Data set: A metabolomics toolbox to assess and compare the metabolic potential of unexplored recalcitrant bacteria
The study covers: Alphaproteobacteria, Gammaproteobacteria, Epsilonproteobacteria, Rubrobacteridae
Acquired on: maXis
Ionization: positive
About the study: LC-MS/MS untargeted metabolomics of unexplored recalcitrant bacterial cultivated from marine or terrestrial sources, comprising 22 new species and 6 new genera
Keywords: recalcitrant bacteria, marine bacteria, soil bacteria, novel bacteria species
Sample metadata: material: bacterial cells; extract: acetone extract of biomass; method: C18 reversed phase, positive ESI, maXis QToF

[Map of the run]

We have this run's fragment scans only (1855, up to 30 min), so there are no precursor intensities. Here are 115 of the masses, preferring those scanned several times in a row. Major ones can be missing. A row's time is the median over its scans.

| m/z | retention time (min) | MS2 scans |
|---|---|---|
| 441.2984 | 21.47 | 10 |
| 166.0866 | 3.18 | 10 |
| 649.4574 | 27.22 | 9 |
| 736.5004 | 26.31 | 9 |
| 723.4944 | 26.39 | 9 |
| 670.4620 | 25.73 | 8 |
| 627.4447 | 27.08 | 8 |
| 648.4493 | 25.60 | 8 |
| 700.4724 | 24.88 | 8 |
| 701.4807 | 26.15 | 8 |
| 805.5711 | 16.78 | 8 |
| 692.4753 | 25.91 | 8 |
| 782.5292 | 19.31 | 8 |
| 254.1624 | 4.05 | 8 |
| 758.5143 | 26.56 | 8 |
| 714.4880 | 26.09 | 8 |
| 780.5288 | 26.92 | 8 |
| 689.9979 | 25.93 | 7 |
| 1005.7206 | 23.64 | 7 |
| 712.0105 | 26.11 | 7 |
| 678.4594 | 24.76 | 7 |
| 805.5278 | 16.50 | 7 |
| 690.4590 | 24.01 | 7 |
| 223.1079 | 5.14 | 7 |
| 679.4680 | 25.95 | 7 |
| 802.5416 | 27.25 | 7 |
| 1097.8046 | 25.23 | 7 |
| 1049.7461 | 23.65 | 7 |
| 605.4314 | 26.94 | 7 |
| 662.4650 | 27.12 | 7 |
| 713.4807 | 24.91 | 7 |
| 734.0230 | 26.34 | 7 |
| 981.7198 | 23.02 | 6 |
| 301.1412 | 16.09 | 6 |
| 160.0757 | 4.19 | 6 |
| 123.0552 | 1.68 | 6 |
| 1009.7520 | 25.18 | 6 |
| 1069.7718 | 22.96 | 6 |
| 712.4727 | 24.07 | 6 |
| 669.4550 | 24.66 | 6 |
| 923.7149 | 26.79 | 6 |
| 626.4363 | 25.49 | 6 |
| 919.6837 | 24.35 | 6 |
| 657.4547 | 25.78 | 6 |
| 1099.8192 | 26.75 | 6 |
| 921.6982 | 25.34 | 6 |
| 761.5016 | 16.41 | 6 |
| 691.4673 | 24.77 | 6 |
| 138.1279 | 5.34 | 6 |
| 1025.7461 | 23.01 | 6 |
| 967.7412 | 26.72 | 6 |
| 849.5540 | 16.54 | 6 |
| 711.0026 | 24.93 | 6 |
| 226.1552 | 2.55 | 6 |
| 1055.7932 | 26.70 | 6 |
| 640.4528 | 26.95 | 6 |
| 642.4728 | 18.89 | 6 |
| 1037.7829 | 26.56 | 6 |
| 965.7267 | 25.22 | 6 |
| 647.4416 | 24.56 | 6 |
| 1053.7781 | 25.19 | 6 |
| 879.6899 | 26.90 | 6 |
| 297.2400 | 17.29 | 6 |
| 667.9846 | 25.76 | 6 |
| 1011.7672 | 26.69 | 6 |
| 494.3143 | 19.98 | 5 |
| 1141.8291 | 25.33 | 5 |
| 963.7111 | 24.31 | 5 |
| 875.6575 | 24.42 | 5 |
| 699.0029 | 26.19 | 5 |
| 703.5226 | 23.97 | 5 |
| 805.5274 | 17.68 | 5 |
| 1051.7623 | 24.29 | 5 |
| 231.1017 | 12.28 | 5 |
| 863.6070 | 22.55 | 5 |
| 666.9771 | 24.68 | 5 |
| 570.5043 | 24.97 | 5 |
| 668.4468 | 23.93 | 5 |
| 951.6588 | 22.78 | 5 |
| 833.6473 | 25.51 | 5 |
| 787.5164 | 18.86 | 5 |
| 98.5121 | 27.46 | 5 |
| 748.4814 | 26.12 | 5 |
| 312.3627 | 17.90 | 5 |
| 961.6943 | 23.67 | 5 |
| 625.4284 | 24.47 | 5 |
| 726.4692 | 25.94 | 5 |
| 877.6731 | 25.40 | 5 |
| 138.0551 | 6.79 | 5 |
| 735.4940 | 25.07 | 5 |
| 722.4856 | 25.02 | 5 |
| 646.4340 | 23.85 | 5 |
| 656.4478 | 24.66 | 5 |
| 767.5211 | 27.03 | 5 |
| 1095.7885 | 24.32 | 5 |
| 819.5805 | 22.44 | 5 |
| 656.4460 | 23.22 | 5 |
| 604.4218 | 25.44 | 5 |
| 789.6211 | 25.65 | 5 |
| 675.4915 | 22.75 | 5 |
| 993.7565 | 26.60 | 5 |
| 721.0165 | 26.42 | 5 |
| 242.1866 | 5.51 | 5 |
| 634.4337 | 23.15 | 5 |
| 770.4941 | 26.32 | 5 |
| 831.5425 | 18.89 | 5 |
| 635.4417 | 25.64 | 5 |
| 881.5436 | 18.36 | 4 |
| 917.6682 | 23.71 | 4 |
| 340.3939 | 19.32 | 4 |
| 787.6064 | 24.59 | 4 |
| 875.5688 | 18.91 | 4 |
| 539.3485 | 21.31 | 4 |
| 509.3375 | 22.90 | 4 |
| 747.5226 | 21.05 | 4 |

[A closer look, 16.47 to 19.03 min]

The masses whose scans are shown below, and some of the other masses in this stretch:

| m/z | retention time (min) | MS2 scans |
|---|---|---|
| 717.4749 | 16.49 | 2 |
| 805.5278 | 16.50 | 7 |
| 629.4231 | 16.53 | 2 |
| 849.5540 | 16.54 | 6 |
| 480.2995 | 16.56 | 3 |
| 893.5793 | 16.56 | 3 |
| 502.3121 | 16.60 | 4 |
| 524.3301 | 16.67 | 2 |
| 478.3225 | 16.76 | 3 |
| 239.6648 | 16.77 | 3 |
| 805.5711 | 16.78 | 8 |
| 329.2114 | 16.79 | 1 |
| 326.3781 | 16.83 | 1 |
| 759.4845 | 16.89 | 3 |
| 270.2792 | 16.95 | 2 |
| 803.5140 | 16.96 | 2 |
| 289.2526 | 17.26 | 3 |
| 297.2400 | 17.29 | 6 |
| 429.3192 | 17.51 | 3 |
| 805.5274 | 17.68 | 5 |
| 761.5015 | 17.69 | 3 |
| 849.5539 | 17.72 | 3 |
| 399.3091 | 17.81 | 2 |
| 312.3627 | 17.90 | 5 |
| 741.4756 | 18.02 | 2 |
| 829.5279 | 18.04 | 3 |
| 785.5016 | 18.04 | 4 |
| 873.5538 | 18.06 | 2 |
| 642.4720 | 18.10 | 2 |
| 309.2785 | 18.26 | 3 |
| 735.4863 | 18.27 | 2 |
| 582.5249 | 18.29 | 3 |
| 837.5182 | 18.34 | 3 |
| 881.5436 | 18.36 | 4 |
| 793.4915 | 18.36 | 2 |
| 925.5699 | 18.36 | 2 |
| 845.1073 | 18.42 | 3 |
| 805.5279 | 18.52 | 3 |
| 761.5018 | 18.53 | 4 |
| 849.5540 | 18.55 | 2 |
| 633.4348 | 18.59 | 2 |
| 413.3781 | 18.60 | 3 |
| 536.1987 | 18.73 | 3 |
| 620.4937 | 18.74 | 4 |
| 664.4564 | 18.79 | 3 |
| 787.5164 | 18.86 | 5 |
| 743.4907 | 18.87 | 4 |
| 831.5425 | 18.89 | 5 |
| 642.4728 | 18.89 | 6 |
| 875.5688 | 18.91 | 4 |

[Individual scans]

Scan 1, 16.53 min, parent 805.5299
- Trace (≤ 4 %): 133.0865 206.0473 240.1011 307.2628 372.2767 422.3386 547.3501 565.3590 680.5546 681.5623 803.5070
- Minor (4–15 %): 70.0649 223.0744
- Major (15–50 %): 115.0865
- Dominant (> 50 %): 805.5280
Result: Fragments with one fitting formula: 133.0865 C6H13O3+, 115.0865 C5H11N2O+, 70.0649 C4H8N+. Commonly read as 70.0649 (proline immonium), though other structures fit. Formula: undetermined. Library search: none.

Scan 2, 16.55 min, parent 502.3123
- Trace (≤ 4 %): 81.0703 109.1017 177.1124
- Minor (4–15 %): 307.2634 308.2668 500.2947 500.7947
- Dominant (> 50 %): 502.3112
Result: Fragments with one fitting formula: 109.1017 C8H13+, 81.0703 C6H9+. Formula: undetermined. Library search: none.

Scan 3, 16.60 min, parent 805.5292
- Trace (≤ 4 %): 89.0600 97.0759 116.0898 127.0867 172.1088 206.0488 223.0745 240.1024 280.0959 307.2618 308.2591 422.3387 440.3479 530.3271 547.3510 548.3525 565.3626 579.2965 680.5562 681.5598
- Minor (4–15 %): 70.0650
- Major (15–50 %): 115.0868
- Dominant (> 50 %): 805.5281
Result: Fragments with one fitting formula: 127.0867 C6H11N2O+, 115.0868 C5H11N2O+, 97.0759 C5H9N2+, 70.0650 C4H8N+. Commonly read as 70.0650 (proline immonium), though other structures fit. Formula: undetermined. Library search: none.

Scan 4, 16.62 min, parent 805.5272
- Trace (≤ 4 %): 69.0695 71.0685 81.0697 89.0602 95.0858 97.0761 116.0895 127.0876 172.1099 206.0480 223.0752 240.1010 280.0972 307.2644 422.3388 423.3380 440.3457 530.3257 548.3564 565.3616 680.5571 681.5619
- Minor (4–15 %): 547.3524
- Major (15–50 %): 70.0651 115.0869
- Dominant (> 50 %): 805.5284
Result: Fragments with one fitting formula: 115.0869 C5H11N2O+, 70.0651 C4H8N+. Commonly read as 70.0651 (proline immonium), though other structures fit. Formula: undetermined. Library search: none.

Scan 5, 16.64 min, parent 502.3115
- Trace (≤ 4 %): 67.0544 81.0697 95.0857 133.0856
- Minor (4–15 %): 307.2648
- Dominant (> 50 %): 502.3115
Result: Fragments with one fitting formula: 95.0857 C7H11+, 81.0697 C6H9+, 67.0544 C5H7+. Formula: undetermined. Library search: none.

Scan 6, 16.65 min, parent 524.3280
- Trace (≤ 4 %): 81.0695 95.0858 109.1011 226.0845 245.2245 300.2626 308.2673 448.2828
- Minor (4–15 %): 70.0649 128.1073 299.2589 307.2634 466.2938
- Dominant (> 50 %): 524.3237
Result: Fragments with one fitting formula: 128.1073 C7H14NO+, 109.1011 C8H13+, 95.0858 C7H11+, 81.0695 C6H9+, 70.0649 C4H8N+. Commonly read as 70.0649 (proline immonium), though other structures fit. Formula: undetermined. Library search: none.

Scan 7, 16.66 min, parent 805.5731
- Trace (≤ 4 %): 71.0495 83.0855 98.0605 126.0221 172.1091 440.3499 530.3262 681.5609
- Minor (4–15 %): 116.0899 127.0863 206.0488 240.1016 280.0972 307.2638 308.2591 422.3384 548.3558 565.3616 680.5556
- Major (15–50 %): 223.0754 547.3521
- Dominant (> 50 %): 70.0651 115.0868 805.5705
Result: Fragments with one fitting formula: 115.0868 C5H11N2O+, 70.0651 C4H8N+. Commonly read as 70.0651 (proline immonium), though other structures fit. Formula: undetermined. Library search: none.

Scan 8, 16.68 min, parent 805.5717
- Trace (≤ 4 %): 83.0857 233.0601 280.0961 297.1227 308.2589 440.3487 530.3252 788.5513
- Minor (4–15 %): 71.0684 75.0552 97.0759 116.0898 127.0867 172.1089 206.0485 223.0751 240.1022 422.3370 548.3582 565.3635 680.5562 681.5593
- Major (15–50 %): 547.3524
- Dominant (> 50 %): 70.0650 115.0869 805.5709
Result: Fragments with one fitting formula: 127.0867 C6H11N2O+, 115.0869 C5H11N2O+, 70.0650 C4H8N+. Commonly read as 70.0650 (proline immonium), though other structures fit. Formula: undetermined. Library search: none.

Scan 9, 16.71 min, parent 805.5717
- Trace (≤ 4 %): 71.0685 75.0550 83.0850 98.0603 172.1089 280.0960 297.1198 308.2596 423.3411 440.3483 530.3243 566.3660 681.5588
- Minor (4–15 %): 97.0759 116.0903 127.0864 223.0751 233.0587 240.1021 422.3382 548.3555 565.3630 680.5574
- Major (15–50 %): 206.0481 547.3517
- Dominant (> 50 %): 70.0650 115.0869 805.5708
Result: Fragments with one fitting formula: 115.0869 C5H11N2O+, 70.0650 C4H8N+. Commonly read as 70.0650 (proline immonium), though other structures fit. Formula: undetermined. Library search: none.

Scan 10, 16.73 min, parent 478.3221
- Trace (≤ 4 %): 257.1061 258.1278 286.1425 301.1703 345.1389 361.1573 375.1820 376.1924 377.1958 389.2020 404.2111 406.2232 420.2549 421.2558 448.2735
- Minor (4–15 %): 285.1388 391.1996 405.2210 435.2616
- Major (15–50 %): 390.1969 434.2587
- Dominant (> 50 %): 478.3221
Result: [M+H]+ of C33H39N3; best candidate, uncertain: CCN=C1C=CC(=C(c2ccc(N(CC)CC)cc2)c2ccc(N(CC)CC)cc2)c2ccccc21.

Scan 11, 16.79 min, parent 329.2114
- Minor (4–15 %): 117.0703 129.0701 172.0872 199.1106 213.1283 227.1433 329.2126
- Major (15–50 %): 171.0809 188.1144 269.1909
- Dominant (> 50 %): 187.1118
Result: Ion formula C21H29O3+; adduct and structure open. Confidence 1.00. Likely class: Prenol lipids.
Assigned peaks:
  117.0703 C9H9+
  129.0701 C10H9+
  171.0809 C12H11O+ loss of C9H18O2
  187.1118 C13H15O+ loss of C8H14O2
  213.1283 C15H17O+ loss of C6H12O2
  227.1433 C16H19O+ loss of C5H10O2
  269.1909 C19H25O+ loss of C2H4O2
  329.2126 C21H29O3+ precursor

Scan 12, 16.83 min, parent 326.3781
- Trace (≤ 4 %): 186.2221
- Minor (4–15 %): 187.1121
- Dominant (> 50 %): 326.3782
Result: Best ion formula, uncertain: C22H48N+. A better scan would help confirm this.

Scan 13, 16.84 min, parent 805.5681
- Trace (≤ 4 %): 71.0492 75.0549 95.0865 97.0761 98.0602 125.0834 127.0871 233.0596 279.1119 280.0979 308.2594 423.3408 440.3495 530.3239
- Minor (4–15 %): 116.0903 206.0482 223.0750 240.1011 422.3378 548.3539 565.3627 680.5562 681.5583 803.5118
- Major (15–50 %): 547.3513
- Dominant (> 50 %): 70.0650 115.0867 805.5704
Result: Fragments with one fitting formula: 115.0867 C5H11N2O+, 70.0650 C4H8N+. Commonly read as 70.0650 (proline immonium), though other structures fit. Formula: undetermined. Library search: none.

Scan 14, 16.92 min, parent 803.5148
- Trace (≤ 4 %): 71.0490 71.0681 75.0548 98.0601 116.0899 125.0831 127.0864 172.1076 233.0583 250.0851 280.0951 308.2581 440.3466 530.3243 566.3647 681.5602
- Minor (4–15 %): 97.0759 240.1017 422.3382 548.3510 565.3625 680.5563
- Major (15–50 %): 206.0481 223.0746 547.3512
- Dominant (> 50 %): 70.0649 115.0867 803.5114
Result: Fragments with one fitting formula: 115.0867 C5H11N2O+, 70.0649 C4H8N+. Commonly read as 70.0649 (proline immonium), though other structures fit. Formula: undetermined. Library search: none.

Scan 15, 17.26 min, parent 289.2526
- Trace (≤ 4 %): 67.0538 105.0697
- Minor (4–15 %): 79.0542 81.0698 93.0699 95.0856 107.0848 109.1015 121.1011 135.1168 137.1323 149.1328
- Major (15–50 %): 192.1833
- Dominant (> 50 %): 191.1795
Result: Ion formula C20H33O+; adduct and structure open. Confidence 1.00.
Assigned peaks:
  79.0542 C6H7+
  81.0698 C6H9+
  93.0699 C7H9+ loss of C13H24O
  95.0856 C7H11+ loss of C13H22O
  107.0848 C8H11+ loss of C12H22O
  109.1015 C8H13+ loss of C12H20O
  121.1011 C9H13+ loss of C11H20O
  135.1168 C10H15+ loss of C10H18O
  137.1323 C10H17+ loss of C10H16O
  149.1328 C11H17+ loss of C9H16O
  191.1795 C14H23+ loss of C6H10O

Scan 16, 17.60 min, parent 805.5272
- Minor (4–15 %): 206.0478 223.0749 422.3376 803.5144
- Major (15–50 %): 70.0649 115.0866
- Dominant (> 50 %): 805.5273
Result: Fragments with one fitting formula: 115.0866 C5H11N2O+, 70.0649 C4H8N+. Commonly read as 70.0649 (proline immonium), though other structures fit. Formula: undetermined. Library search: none.

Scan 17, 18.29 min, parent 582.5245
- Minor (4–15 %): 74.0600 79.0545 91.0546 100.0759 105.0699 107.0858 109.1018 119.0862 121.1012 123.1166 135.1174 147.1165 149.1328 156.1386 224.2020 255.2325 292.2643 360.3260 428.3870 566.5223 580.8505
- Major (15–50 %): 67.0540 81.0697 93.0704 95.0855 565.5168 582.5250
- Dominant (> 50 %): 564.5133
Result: Best ion formula, uncertain: C39H68NO2+. Confidence 0.53.
Assigned peaks:
  67.0540 C5H7+
  74.0600 C3H8NO+
  79.0545 C6H7+
  81.0697 C6H9+
  91.0546 C7H7+
  93.0704 C7H9+
  95.0855 C7H11+
  100.0759 C5H10NO+
  105.0699 C8H9+
  107.0858 C8H11+
  109.1018 C8H13+
  119.0862 C9H11+
  121.1012 C9H13+
  123.1166 C9H15+
  135.1174 C10H15+
  147.1165 C11H15+
  149.1328 C11H17+
  156.1386 C9H18NO+
  224.2020 C14H26NO+
  255.2325 C16H31O2+
  292.2643 C19H34NO+
  360.3260 C24H42NO+
  564.5133 C39H66NO+ loss of H2O
  582.5250 C39H68NO2+ precursor

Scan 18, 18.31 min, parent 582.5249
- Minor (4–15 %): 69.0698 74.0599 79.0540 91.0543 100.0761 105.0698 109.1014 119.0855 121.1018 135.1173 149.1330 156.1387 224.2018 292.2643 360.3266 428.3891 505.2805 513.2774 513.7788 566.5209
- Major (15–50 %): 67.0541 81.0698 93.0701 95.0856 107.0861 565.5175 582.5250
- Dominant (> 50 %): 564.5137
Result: Best ion formula, uncertain: C39H68NO2+. Confidence 0.53.
Assigned peaks:
  67.0541 C5H7+
  69.0698 C5H9+
  74.0599 C3H8NO+
  79.0540 C6H7+
  81.0698 C6H9+
  91.0543 C7H7+
  93.0701 C7H9+
  95.0856 C7H11+
  100.0761 C5H10NO+
  105.0698 C8H9+
  107.0861 C8H11+
  109.1014 C8H13+
  119.0855 C9H11+
  121.1018 C9H13+
  135.1173 C10H15+
  149.1330 C11H17+
  156.1387 C9H18NO+
  224.2018 C14H26NO+
  292.2643 C19H34NO+
  360.3266 C24H42NO+
  428.3891 C29H50NO+ loss of C10H18O
  564.5137 C39H66NO+ loss of H2O
  582.5250 C39H68NO2+ precursor

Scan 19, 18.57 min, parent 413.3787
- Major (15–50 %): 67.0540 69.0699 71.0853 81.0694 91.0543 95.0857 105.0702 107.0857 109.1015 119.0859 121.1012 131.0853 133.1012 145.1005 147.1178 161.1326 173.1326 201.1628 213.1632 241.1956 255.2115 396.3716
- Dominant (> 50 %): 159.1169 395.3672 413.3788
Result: Ion formula C29H49O+; adduct and structure open. Confidence 1.00. Likely class: Steroids and steroid derivatives.
Assigned peaks:
  67.0540 C5H7+
  69.0699 C5H9+
  71.0853 C5H11+
  81.0694 C6H9+
  91.0543 C7H7+
  95.0857 C7H11+
  105.0702 C8H9+
  107.0857 C8H11+
  109.1015 C8H13+
  119.0859 C9H11+
  121.1012 C9H13+
  131.0853 C10H11+
  133.1012 C10H13+
  145.1005 C11H13+
  147.1178 C11H15+
  159.1169 C12H15+
  161.1326 C12H17+
  173.1326 C13H17+
  213.1632 C16H21+
  241.1956 C18H25+ loss of C11H24O
  255.2115 C19H27+ loss of C10H22O
  395.3672 C29H47+ loss of H2O
  413.3788 C29H49O+ precursor

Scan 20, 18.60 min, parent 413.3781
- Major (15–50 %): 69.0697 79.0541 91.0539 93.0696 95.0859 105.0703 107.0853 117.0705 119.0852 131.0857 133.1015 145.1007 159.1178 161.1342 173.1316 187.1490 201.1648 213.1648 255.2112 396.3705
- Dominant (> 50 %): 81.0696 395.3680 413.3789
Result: Ion formula C29H49O+; adduct and structure open. Confidence 1.00. Likely class: Steroids and steroid derivatives.
Assigned peaks:
  69.0697 C5H9+
  79.0541 C6H7+
  81.0696 C6H9+
  91.0539 C7H7+
  93.0696 C7H9+
  95.0859 C7H11+
  105.0703 C8H9+
  107.0853 C8H11+
  117.0705 C9H9+
  119.0852 C9H11+
  131.0857 C10H11+
  133.1015 C10H13+
  145.1007 C11H13+
  159.1178 C12H15+
  187.1490 C14H19+
  201.1648 C15H21+
  213.1648 C16H21+
  255.2112 C19H27+ loss of C10H22O
  395.3680 C29H47+ loss of H2O
  413.3789 C29H49O+ precursor

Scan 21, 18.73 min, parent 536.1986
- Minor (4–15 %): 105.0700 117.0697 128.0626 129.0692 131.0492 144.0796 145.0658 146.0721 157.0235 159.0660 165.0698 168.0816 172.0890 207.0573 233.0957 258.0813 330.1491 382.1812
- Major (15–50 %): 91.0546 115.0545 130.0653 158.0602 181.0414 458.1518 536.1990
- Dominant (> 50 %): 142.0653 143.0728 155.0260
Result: Losses from the precursor: C6H6 to 458.1518. Fragments with one fitting formula: 168.0816 C12H10N+, 142.0653 C10H8N+, 130.0653 C9H8N+, 117.0697 C9H9+, 115.0545 C9H7+, 105.0700 C8H9+, 91.0546 C7H7+. Commonly read as 130.0653 (indole methylene), 91.0546 (benzyl or tropylium), though other structures fit. Formula: undetermined. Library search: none.

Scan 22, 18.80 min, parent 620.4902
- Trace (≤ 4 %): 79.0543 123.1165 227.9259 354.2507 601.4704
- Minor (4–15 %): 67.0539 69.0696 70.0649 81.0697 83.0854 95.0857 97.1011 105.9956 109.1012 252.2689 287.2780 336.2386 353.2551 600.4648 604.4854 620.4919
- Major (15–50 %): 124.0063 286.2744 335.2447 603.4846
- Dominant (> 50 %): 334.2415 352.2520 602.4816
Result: C34H70NO6S+; most likely C34H69NO6S as [M+H]+. No structure assigned. Confidence 0.98. Likely class: Fatty Acyls.
Assigned peaks:
  67.0539 C5H7+
  69.0696 C5H9+
  70.0649 C4H8N+
  81.0697 C6H9+
  83.0854 C6H11+
  95.0857 C7H11+
  97.1011 C7H13+
  105.9956 C2H4NO2S+
  109.1012 C8H13+
  124.0063 C2H6NO3S+
  252.2689 C17H34N+
  286.2744 C17H36NO2+
  334.2415 C17H36NO3S+
  336.2386 C16H34NO6+
  352.2520 C17H38NO4S+
  602.4816 C34H68NO5S+ loss of H2O
  620.4919 C34H70NO6S+ precursor

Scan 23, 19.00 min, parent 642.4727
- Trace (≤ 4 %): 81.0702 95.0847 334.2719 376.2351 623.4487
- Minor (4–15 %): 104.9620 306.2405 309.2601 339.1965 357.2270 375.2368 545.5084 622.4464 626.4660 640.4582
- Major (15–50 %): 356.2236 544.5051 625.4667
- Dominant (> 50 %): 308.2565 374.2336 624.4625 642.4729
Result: C34H69NNaO6S+; most likely C34H69NO6S as [M+Na]+. No structure assigned. Confidence 0.90. Likely class: Fatty Acyls. Another ion of the same compound would help confirm this.
Assigned peaks:
  104.9620 H2NaO3S+
  306.2405 C17H33NNaO2+
  308.2565 C17H35NNaO2+
  356.2236 C17H35NNaO3S+
  374.2336 C17H37NNaO4S+
  544.5051 C34H67NNaO2+ loss of H2O4S
  624.4625 C34H67NNaO5S+ loss of H2O
  642.4729 C34H69NNaO6S+ precursor

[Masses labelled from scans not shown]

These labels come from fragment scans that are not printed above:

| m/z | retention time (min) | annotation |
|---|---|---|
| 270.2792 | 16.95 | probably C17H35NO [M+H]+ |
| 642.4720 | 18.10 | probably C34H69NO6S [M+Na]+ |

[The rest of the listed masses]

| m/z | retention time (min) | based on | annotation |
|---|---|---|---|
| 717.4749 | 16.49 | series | probably a PEG-type polymer or detergent, in a series 44.026 Da apart in neutral mass |
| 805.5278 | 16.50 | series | probably a PEG-type polymer or detergent, in a series 44.026 Da apart in neutral mass |
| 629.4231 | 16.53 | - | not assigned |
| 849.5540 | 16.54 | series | probably a PEG-type polymer or detergent, in a series 44.026 Da apart in neutral mass |
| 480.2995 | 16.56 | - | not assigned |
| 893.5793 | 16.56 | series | probably a PEG-type polymer or detergent, in a series 44.026 Da apart in neutral mass |
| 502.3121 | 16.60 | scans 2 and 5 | not assigned |
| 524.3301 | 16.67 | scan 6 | not assigned |
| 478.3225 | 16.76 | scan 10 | tentatively CCN=C1C=CC(=C(c2ccc(N(CC)CC)cc2)c2ccc(N(CC)CC)cc2)c2ccccc21, C33H39N3 [M+H]+, usually a lab contaminant |
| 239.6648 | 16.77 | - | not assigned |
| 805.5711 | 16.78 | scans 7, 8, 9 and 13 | not assigned |
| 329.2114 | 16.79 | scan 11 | C21H29O3+ |
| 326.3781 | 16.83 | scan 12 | tentatively C22H48N+ |
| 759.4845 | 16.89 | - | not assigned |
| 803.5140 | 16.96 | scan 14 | not assigned |
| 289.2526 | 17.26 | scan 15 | C20H33O+ |
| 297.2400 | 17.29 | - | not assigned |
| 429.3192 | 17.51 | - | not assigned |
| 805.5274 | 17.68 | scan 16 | not assigned |
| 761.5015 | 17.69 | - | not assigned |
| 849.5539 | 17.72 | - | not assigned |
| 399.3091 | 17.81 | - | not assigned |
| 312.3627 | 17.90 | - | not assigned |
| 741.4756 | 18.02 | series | probably a PEG-type polymer or detergent, in a series 44.026 Da apart in neutral mass |
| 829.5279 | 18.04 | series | probably a PEG-type polymer or detergent, in a series 44.026 Da apart in neutral mass |
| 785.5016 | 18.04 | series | probably a PEG-type polymer or detergent, in a series 44.026 Da apart in neutral mass |
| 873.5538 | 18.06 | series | probably a PEG-type polymer or detergent, in a series 44.026 Da apart in neutral mass |
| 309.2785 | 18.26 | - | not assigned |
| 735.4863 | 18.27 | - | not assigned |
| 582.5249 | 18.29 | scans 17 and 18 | tentatively C39H68NO2+ |
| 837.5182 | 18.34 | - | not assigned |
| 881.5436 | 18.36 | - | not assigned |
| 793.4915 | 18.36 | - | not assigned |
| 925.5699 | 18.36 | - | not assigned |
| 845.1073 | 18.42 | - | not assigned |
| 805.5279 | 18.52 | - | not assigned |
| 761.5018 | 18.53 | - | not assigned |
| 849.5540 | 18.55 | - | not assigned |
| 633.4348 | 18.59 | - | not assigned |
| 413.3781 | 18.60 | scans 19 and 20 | C29H49O+ |
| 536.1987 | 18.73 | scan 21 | not assigned |
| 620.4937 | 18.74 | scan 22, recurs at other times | probably C34H69NO6S [M+H]+ (perhaps background, or a peak's tail) |
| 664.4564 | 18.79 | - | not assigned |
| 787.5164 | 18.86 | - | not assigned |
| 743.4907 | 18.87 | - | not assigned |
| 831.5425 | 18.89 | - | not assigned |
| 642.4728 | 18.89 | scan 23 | probably C34H69NO6S [M+Na]+ |
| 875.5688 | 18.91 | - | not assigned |